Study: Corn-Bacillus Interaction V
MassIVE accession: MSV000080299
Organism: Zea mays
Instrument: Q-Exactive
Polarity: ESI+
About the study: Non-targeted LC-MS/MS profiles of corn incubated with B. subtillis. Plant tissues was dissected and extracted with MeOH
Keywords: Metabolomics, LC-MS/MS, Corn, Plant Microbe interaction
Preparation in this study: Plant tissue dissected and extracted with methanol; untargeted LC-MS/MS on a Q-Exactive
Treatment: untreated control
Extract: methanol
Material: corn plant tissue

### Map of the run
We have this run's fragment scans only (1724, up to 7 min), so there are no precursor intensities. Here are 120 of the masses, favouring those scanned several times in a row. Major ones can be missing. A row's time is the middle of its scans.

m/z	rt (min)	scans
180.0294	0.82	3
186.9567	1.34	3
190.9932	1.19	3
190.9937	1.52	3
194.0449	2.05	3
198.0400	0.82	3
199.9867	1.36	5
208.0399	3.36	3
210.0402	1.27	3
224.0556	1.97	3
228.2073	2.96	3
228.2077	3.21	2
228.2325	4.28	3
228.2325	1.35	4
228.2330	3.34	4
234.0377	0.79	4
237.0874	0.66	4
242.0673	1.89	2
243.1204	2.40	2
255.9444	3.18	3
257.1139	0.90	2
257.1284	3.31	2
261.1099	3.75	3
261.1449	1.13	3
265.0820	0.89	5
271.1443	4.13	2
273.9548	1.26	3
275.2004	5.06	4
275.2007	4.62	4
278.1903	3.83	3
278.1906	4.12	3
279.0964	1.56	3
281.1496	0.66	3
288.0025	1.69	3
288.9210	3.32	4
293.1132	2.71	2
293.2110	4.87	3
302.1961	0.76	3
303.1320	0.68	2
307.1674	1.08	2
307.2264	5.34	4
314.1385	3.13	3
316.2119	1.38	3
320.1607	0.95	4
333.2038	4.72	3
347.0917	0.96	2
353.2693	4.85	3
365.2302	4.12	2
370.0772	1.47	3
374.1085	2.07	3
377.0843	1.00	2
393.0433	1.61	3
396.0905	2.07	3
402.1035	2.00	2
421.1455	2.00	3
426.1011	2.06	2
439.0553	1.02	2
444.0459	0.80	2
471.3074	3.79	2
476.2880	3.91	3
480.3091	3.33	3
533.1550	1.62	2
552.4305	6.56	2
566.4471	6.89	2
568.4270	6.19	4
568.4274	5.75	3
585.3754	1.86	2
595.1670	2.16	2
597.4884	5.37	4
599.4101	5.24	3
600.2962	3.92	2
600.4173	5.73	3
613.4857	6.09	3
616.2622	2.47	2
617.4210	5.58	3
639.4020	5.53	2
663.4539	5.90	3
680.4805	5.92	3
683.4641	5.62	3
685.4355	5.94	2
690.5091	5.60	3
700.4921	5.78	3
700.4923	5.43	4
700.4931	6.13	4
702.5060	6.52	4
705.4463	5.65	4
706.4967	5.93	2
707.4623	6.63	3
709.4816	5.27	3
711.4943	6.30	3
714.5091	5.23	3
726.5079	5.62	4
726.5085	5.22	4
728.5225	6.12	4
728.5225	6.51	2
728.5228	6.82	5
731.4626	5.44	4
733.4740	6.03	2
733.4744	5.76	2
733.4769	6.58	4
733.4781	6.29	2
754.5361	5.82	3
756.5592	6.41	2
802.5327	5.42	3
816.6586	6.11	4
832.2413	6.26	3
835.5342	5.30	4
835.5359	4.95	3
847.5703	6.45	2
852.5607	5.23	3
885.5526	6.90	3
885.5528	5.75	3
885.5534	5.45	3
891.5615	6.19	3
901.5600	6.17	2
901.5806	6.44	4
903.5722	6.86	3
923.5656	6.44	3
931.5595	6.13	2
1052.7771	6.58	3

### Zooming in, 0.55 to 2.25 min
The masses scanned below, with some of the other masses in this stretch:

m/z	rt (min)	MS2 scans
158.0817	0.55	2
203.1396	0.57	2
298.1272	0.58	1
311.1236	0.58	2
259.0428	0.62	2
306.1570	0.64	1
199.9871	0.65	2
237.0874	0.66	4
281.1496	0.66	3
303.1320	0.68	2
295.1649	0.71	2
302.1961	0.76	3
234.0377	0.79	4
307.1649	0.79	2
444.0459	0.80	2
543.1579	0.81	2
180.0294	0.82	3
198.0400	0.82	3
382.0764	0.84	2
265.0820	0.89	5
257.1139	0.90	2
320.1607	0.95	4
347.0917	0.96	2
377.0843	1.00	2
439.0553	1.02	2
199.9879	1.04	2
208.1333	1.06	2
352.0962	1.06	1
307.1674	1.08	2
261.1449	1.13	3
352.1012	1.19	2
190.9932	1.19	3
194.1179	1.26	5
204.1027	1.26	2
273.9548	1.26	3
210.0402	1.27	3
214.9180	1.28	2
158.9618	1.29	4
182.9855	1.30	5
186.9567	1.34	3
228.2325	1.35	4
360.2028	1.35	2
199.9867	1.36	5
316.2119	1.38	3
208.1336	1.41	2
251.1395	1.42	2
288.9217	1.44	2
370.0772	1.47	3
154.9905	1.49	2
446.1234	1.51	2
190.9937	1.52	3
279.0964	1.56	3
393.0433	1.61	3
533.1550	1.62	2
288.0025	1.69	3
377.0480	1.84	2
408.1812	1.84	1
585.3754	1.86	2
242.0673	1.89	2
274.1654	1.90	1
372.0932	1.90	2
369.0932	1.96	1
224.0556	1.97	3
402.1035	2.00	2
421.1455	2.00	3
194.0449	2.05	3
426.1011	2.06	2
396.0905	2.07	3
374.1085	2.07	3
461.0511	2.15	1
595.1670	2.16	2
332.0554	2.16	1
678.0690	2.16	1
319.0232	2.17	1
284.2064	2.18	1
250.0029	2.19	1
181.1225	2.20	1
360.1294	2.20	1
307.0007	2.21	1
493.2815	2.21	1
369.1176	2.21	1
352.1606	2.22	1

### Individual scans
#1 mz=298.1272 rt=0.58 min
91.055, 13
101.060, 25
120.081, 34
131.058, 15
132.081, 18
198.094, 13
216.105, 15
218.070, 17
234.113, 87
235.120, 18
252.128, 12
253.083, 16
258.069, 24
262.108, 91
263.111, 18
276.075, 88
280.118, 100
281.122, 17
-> Likely formula C14H19NO6 ([M+H]+, ion C14H20NO6+). Confidence 0.91. Class: Carboxylic acids and derivatives.
Peak formulas, by exact mass:
280.118 = C14H18NO5+ (H2O lost)
262.108 = C14H16NO4+ (2 H2O lost)
235.120 = C13H17NO3+•
234.113 = C13H16NO3+ (CH2O2 + H2O lost)
132.081 = C9H10N+ (C5H10O6 lost)
120.081 = C8H10N+ (C6H10O6 lost)
101.060 = C5H9O2+ (C9H11NO4 lost)
91.055 = C7H7+
Structure candidates for C14H19NO6 [M+H]+, most likely first:
O=C(O)C(Cc1ccccc1)NCC1(O)OCC(O)C1O 24%
O=C(O)C(Cc1ccccc1)NCC(=O)C(O)C(O)CO 19%
something else 57%

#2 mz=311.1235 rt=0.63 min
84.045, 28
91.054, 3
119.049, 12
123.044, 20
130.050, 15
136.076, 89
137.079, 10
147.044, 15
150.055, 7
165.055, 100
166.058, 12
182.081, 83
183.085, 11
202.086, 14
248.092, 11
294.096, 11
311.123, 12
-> Putatively Glutamyltyrosine (C14H18N2O6, [M+H]+): NC(CCC(O)=NC(Cc1ccc(O)cc1)C(=O)O)C(=O)O.
Peak formulas, by exact mass:
311.123 = C14H19N2O6+ precursor
294.096 = C14H16NO6+ (NH3 lost)
248.092 = C13H14NO4+ (CH5NO2 lost)
202.086 = C12H12NO2+ (C2H7NO4 lost)
182.081 = C9H12NO3+ (C5H7NO3 lost)
165.055 = C9H9O3+ (C5H10N2O3 lost)
147.044 = C9H7O2+ (C5H12N2O4 lost)
136.076 = C8H10NO+ tyrosine immonium
130.050 = C5H8NO3+ (C9H11NO3 lost)
123.044 = C7H7O2+ (C7H12N2O4 lost)
119.049 = C8H7O+ (C6H12N2O5 lost)
84.045 = C4H6NO+

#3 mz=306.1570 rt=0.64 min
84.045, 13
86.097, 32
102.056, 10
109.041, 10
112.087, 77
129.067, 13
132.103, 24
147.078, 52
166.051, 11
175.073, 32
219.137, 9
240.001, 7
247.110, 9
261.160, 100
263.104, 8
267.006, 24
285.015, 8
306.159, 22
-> Small ions: 102.056 C4H8NO2+, 86.097 C5H12N+, 84.045 C4H6NO+. Possible markers: 86.097 (leucine or isoleucine immonium).

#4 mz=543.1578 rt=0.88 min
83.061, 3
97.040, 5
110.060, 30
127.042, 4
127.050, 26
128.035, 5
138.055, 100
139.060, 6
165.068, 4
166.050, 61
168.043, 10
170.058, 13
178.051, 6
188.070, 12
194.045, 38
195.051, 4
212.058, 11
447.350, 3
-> Small ions: 128.035 C5H6NO3+, 127.050 C5H7N2O2+.

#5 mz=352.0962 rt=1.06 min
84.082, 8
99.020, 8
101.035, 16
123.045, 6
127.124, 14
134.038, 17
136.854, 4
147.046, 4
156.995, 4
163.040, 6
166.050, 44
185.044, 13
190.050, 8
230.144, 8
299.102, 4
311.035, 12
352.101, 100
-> Tentative formulas, best first: C15H18N3O5S+, score 0.54. If right, neutral C15H17N3O5S, [M+H]+. If C15H18N3O5S+: fragment formulas: 190.050 C10H8NO3+, 185.044 C8H9O5+, 166.050 C8H8NO3+, 163.040 C9H7O3+, 156.995 C6H5O3S+, 134.038 C3H8N3OS+, 123.045 C7H7O2+, 101.035 C3H5N2O2+, 99.020 C3H3N2O2+, 84.082 C5H10N+.

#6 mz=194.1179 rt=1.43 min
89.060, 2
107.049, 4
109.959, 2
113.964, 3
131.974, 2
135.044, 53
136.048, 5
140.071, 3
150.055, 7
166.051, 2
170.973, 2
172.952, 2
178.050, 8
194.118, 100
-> Likely formula C11H15NO2 ([M+H]+, ion C11H16NO2+). Confidence 0.73.
Peak formulas, by exact mass:
194.118 = C11H16NO2+ precursor
150.055 = C8H8NO2+ (C3H8 lost)
140.071 = C7H10NO2+ (C4H6 lost)
135.044 = C8H7O2+ (C3H9N lost)
107.049 = C7H7O+ (C4H9NO lost)

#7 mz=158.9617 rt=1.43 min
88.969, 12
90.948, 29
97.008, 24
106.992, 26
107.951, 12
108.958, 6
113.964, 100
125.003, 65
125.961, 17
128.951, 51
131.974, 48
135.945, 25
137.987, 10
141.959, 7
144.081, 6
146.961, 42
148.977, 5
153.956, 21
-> Likely salt cluster ion. Confidence 0.80.

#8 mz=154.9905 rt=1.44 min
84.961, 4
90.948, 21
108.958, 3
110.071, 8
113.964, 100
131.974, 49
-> Likely inorganic or metal-containing ion. Confidence 0.80.

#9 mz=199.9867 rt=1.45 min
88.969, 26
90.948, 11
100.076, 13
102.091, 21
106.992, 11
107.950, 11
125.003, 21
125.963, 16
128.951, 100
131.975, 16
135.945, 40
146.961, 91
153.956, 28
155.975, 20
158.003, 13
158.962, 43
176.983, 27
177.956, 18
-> Likely inorganic or metal-containing ion. Confidence 0.80.

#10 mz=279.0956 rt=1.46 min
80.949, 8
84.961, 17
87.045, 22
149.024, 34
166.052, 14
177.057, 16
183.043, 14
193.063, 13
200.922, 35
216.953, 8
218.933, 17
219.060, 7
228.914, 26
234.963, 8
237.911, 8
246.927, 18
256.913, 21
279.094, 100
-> Small ions: 87.045 C4H7O2+.

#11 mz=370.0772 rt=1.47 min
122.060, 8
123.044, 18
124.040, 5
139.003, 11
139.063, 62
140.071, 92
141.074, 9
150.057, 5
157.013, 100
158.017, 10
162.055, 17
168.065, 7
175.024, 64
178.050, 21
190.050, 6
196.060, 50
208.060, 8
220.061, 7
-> Likely formula C15H15NO10 ([M+H]+, ion C15H16NO10+). This scan alone may not settle the call. Confidence 0.83.
Peak formulas, by exact mass:
220.061 = C11H10NO4+ (C4H6O6 lost)
208.060 = C10H10NO4+ (C5H6O6 lost)
196.060 = C9H10NO4+ (C6H6O6 lost)
190.050 = C10H8NO3+ (C5H8O7 lost)
178.050 = C9H8NO3+ (C6H8O7 lost)
175.024 = C6H7O6+ (C9H9NO4 lost)
168.065 = C8H10NO3+
162.055 = C9H8NO2+
157.013 = C6H5O5+
140.071 = C7H10NO2+
139.063 = C7H9NO2+•
124.040 = C6H6NO2+
123.044 = C7H7O2+
122.060 = C7H8NO+

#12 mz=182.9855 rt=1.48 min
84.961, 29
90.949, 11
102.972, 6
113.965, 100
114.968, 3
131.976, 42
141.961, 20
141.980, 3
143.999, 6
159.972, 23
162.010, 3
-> Likely inorganic or metal-containing ion. Confidence 0.80.

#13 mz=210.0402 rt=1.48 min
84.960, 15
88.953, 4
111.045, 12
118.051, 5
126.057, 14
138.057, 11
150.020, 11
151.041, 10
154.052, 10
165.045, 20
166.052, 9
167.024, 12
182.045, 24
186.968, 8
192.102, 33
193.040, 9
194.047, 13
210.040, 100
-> Composition C9H8NO5+; not identified further. This scan alone may not settle the call.

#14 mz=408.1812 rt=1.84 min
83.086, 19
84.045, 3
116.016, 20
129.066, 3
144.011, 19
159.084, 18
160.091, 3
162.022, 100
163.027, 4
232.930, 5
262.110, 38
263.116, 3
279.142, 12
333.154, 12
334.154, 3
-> Likely formula C16H29N3O7S ([M+H]+, ion C16H30N3O7S+). Confidence 0.99.
Peak formulas, by exact mass:
333.154 = C13H23N3O7+•
262.110 = C11H20NO4S+ (C5H10N2O3 lost)
162.022 = C5H8NO3S+
159.084 = C8H15OS+
144.011 = C5H6NO2S+
116.016 = C4H6NOS+
83.086 = C6H11+

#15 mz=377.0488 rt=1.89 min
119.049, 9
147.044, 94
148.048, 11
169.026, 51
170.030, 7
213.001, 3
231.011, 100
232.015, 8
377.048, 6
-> [M+Na]+ of C15H14O10; best candidate, uncertain: O=C(O)CC(O)(C(=O)O)C(OC(=O)C=Cc1ccc(O)cc1)C(=O)O. Confidence 0.61.
Peak formulas, by exact mass:
377.048 = C15H14NaO10+ precursor
231.011 = C6H8NaO8+ (C9H6O2 lost)
169.026 = C9H6NaO2+
147.044 = C9H7O2+
119.049 = C8H7O+
Structure candidates for C15H14O10 [M+Na]+, most likely first:
O=C(O)CC(O)(C(=O)O)C(OC(=O)C=Cc1ccc(O)cc1)C(=O)O 61%
something else 39%

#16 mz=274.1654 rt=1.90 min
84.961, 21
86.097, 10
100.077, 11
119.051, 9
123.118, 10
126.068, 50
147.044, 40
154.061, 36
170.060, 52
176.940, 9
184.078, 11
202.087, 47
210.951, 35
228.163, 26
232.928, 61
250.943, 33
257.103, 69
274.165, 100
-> Small ions: 123.118 C9H15+, 100.077 C5H10NO+, 86.097 C5H12N+.

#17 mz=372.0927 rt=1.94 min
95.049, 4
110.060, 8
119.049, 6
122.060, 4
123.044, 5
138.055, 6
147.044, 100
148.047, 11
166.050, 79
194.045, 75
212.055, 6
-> Appears at about the same time as scan 15, and the two masses fit one molecule, C15H14O10, as [M+Na]+ there and [M+NH4]+ here. So this ion is probably C15H18NO10+.
Peak formulas, by exact mass:
212.055 = C9H10NO5+ (C6H8O5 lost)
194.045 = C9H8NO4+ (C6H10O6 lost)
166.050 = C8H8NO3+
147.044 = C9H7O2+
138.055 = C7H8NO2+
123.044 = C7H7O2+
119.049 = C8H7O+
110.060 = C6H8NO+
95.049 = C6H7O+
Structure candidates for C15H17NO10 [M+H]+, most likely first:
COc1ccc2c(c1)OC(OC1OC(CO)C(O)C(O)C1=O)C(=O)N2O (in silico) 11%
something else 89%

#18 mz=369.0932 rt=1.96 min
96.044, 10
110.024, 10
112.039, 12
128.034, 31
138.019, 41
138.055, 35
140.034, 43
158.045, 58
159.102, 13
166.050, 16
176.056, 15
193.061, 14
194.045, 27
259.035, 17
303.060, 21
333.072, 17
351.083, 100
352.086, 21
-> Likely formula C15H16N2O9 ([M+H]+, ion C15H17N2O9+). Confidence 0.84.
Peak formulas, by exact mass:
351.083 = C15H15N2O8+ (H2O lost)
333.072 = C15H13N2O7+ (2 H2O lost)
303.060 = C14H11N2O6+
259.035 = C12H7N2O5+
194.045 = C9H8NO4+ (C6H9NO5 lost)
193.061 = C9H9N2O3+ (C6H8O6 lost)
176.056 = C6H10NO5+ (C9H7NO4 lost)
166.050 = C8H8NO3+
158.045 = C6H8NO4+
140.034 = C6H6NO3+
138.055 = C7H8NO2+
138.019 = C6H4NO3+
128.034 = C5H6NO3+
112.039 = C5H6NO2+
110.024 = C5H4NO2+
96.044 = C5H6NO+

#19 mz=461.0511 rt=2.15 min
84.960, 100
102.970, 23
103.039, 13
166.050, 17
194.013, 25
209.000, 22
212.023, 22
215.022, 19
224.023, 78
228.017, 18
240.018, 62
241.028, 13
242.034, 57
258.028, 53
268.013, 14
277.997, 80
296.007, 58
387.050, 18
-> Mass differences fit C2H2O3 to 387.050. Small ions: 103.039 C4H7O3+.

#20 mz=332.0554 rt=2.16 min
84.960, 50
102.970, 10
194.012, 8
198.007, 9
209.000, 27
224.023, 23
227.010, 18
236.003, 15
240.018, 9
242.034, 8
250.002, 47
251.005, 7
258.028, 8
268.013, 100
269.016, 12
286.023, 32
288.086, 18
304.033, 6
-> Likely metal adduct ion. Confidence 0.58.

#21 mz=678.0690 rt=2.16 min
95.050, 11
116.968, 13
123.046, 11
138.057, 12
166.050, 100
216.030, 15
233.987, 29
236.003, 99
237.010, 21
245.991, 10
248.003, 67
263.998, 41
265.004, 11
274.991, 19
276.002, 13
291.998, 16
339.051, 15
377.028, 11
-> Small ions: 95.050 C6H7O+.

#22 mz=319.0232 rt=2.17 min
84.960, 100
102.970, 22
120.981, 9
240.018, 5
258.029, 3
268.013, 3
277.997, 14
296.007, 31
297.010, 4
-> Likely calcium adduct ion: CaC12H11N2O6+. Confidence 0.58.

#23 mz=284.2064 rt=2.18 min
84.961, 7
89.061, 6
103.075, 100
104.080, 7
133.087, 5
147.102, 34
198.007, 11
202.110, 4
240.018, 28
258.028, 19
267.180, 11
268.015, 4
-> [M+NH4]+ of C12H26O6; best candidate, uncertain: 2,5,8,11,14,17-Hexaoxaoctadecane, COCCOCCOCCOCCOCCOC. This scan alone may not settle the call. Confidence 0.68.
Peak formulas, by exact mass:
267.180 = C12H27O6+ (NH3 lost)
147.102 = C7H15O3+
103.075 = C5H11O2+
89.061 = C4H9O2+
Structure candidates for C12H26O6 [M+NH4]+, most likely first:
2,5,8,11,14,17-Hexaoxaoctadecane, COCCOCCOCCOCCOCCOC 68%
something else 32%

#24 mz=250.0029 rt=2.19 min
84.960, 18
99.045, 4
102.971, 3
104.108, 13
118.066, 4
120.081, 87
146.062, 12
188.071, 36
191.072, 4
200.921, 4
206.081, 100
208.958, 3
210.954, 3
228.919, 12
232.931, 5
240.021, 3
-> No annotation.

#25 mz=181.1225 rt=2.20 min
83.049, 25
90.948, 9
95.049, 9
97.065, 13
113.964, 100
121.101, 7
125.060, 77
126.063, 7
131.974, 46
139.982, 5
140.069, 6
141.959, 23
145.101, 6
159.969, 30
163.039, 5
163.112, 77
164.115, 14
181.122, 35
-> Likely formula C11H16O2 ([M+H]+, ion C11H17O2+).

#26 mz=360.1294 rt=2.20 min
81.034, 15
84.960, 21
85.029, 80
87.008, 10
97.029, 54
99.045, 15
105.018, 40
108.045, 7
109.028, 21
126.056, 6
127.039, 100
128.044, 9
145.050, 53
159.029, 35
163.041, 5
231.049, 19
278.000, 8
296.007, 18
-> [M+NH4]+ of C15H18O9; probably O=C(O)CC(=O)OCC1OC(Oc2ccccc2)C(O)C(O)C1O or a near isomer. Confidence 0.70.
Peak formulas, by exact mass:
231.049 = C9H11O7+ (C6H11NO2 lost)
159.029 = C6H7O5+
145.050 = C6H9O4+
127.039 = C6H7O3+
109.028 = C6H5O2+
105.018 = C3H5O4+
99.045 = C5H7O2+
97.029 = C5H5O2+
87.008 = C3H3O3+
85.029 = C4H5O2+
81.034 = C5H5O+

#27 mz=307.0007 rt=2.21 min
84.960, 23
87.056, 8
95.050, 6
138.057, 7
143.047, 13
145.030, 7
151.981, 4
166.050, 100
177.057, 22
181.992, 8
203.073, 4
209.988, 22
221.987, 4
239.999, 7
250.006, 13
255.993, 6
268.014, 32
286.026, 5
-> Likely iron adduct ion: FeC11H11N2O5+. This scan alone may not settle the call. Confidence 0.82.

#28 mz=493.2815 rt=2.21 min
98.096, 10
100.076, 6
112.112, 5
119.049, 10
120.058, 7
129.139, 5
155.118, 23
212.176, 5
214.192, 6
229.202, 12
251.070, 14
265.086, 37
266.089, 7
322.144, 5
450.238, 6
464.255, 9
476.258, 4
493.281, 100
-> [M+H]+ of C28H36N4O4; a weak lead is O=C1C2c3cc(ccc3OC2c2ccc(O)cc2)C2CC(O)=NCCCN1CCCCNCCCN2 or something close to it. Confidence 0.51. Class: 2-arylbenzofuran flavonoids.
Peak formulas, by exact mass:
493.281 = C28H37N4O4+ precursor
476.258 = C28H34N3O4+ (NH3 lost)
464.255 = C27H34N3O4+ (CH3N lost)
450.238 = C26H32N3O4+ (C2H5N lost)
322.144 = C20H20NO3+ (C8H17N3O lost)
265.086 = C17H13O3+
251.070 = C16H11O3+
229.202 = C11H25N4O+
214.192 = C11H24N3O+
212.176 = C11H22N3O+
155.118 = C8H15N2O+
129.139 = C7H17N2+
120.058 = C8H8O+•
119.049 = C8H7O+
112.112 = C7H14N+
100.076 = C5H10NO+
98.096 = C6H12N+
Structure candidates for C28H36N4O4 [M+H]+, most likely first:
O=C1C2c3cc(ccc3OC2c2ccc(O)cc2)C2CC(O)=NCCCN1CCCCNCCCN2 35%
O=C1CC2NCCCNCCCCN(CCCN1)C(=O)C=Cc1ccc(O)c(c1)Oc1ccc2cc1 12%
O=C1CC2NCCCNCCCCN(CCCN1)C(=O)C1c3c(cccc32)OC1c1ccc(O)cc1 11%
O=C1CC2NCCCCNCCCN(CCCN1)C(=O)C1c3cc2ccc3OC1c1ccc(O)cc1 6%
something else 36%

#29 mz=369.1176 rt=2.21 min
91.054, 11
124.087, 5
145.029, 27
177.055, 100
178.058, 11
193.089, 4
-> Small ions: 91.054 C7H7+. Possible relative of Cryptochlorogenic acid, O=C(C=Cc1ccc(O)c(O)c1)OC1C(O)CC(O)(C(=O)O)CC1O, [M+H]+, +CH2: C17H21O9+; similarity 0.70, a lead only.

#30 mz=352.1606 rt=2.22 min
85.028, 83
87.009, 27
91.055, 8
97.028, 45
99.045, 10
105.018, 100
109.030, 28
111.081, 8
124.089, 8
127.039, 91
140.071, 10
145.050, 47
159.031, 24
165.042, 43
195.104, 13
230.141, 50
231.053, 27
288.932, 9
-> Composition C14H26NO9+; not identified further. Confidence 0.99.
Peak formulas, by exact mass:
165.042 = C8H7NO3+•
159.031 = C9H5NO2+•
145.050 = C6H9O4+
127.039 = C6H7O3+
111.081 = C7H11O+
109.030 = C6H5O2+
105.018 = C3H5O4+
99.045 = C5H7O2+
97.028 = C5H5O2+
91.055 = C7H7+
87.009 = C3H3O3+
85.028 = C4H5O2+

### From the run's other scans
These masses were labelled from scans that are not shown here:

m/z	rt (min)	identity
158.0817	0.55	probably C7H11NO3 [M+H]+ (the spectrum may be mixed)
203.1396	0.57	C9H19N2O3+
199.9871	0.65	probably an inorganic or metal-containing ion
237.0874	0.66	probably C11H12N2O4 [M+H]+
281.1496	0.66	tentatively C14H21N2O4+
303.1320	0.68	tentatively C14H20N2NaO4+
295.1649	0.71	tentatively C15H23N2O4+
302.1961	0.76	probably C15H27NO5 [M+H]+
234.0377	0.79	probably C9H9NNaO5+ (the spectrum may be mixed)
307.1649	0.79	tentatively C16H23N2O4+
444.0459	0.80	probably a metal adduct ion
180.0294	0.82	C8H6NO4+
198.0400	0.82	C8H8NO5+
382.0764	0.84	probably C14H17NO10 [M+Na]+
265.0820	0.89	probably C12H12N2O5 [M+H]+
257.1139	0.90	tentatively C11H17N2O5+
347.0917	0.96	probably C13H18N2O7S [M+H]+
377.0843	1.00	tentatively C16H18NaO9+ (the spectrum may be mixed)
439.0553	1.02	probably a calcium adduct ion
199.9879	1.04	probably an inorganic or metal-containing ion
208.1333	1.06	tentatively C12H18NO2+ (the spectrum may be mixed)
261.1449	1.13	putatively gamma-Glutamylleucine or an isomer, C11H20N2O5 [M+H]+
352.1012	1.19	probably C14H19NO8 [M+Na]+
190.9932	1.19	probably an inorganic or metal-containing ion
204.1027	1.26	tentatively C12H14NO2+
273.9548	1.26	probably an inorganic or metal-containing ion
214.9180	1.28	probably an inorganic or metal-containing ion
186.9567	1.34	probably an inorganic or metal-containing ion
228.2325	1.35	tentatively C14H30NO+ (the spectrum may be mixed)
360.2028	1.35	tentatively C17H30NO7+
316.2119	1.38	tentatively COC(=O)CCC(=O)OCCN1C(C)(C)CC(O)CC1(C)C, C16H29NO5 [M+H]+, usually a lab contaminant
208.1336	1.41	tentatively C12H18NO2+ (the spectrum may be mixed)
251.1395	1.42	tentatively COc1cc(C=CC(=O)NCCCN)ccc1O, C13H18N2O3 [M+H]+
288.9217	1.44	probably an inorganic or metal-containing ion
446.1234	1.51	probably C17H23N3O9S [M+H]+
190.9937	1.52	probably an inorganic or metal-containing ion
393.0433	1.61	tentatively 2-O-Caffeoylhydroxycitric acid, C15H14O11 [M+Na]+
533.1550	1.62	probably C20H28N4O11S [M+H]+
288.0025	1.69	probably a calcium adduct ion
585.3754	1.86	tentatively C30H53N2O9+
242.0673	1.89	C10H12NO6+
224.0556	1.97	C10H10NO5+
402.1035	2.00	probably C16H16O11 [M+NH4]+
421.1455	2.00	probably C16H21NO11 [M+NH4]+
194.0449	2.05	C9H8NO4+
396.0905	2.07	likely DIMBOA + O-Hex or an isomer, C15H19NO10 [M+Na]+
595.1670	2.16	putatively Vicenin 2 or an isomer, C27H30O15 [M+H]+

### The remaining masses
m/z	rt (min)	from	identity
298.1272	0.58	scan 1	probably C14H19NO6 [M+H]+
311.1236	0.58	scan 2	putatively Glutamyltyrosine, C14H18N2O6 [M+H]+
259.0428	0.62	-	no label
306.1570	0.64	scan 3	no label
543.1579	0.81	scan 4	no label
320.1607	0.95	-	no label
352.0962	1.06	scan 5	no label
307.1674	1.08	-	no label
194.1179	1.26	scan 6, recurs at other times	probably C11H15NO2 [M+H]+ (perhaps background, or a peak's tail)
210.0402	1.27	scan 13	probably C9H8NO5+
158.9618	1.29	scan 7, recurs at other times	probably a salt cluster ion (perhaps background, or a peak's tail)
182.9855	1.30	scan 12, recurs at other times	probably an inorganic or metal-containing ion (perhaps background, or a peak's tail)
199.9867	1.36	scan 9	probably an inorganic or metal-containing ion
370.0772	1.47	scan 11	probably C15H15NO10 [M+H]+
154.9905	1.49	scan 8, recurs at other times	probably an inorganic or metal-containing ion (perhaps background, or a peak's tail)
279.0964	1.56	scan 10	no label
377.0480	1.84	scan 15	tentatively O=C(O)CC(O)(C(=O)O)C(OC(=O)C=Cc1ccc(O)cc1)C(=O)O, C15H14O10 [M+Na]+
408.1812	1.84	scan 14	probably C16H29N3O7S [M+H]+
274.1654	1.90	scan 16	no label
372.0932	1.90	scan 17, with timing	probably [M+NH4]+ of the molecule that gives 377.0480 (C15H14O10)
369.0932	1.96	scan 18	probably C15H16N2O9 [M+H]+
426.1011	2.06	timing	probably [M+Na]+ of the molecule that gives 421.1455 (C16H21NO11)
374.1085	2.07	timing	probably [M+H]+ of the molecule that gives 396.0905 (likely DIMBOA + O-Hex or an isomer)
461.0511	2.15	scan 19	no label
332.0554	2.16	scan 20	probably a metal adduct ion
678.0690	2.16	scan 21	no label
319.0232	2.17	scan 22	probably a calcium adduct ion
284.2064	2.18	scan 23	tentatively 2,5,8,11,14,17-Hexaoxaoctadecane, C12H26O6 [M+NH4]+, usually a lab contaminant
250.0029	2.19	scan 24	no label
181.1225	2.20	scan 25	probably C11H16O2 [M+H]+
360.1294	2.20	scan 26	likely O=C(O)CC(=O)OCC1OC(Oc2ccccc2)C(O)C(O)C1O or an isomer, C15H18O9 [M+NH4]+
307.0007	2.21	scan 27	probably an iron adduct ion
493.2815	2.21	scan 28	tentatively O=C1C2c3cc(ccc3OC2c2ccc(O)cc2)C2CC(O)=NCCCN1CCCCNCCCN2 or an isomer, C28H36N4O4 [M+H]+
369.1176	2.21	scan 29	no label
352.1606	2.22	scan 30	C14H26NO9+

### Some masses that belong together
- At 1.84 min, 2 masses probably come from one molecule, tentatively O=C(O)CC(O)(C(=O)O)C(OC(=O)C=Cc1ccc(O)cc1)C(=O)O (C15H14O10): 377.0480 [M+Na]+ and 372.0932 [M+NH4]+.
- At 2.00 min, 2 masses probably come from one molecule, C16H21NO11: 421.1455 [M+NH4]+ and 426.1011 [M+Na]+.
- At 2.07 min, 2 masses probably come from one molecule, likely DIMBOA + O-Hex or an isomer (C15H19NO10): 396.0905 [M+Na]+ and 374.1085 [M+H]+.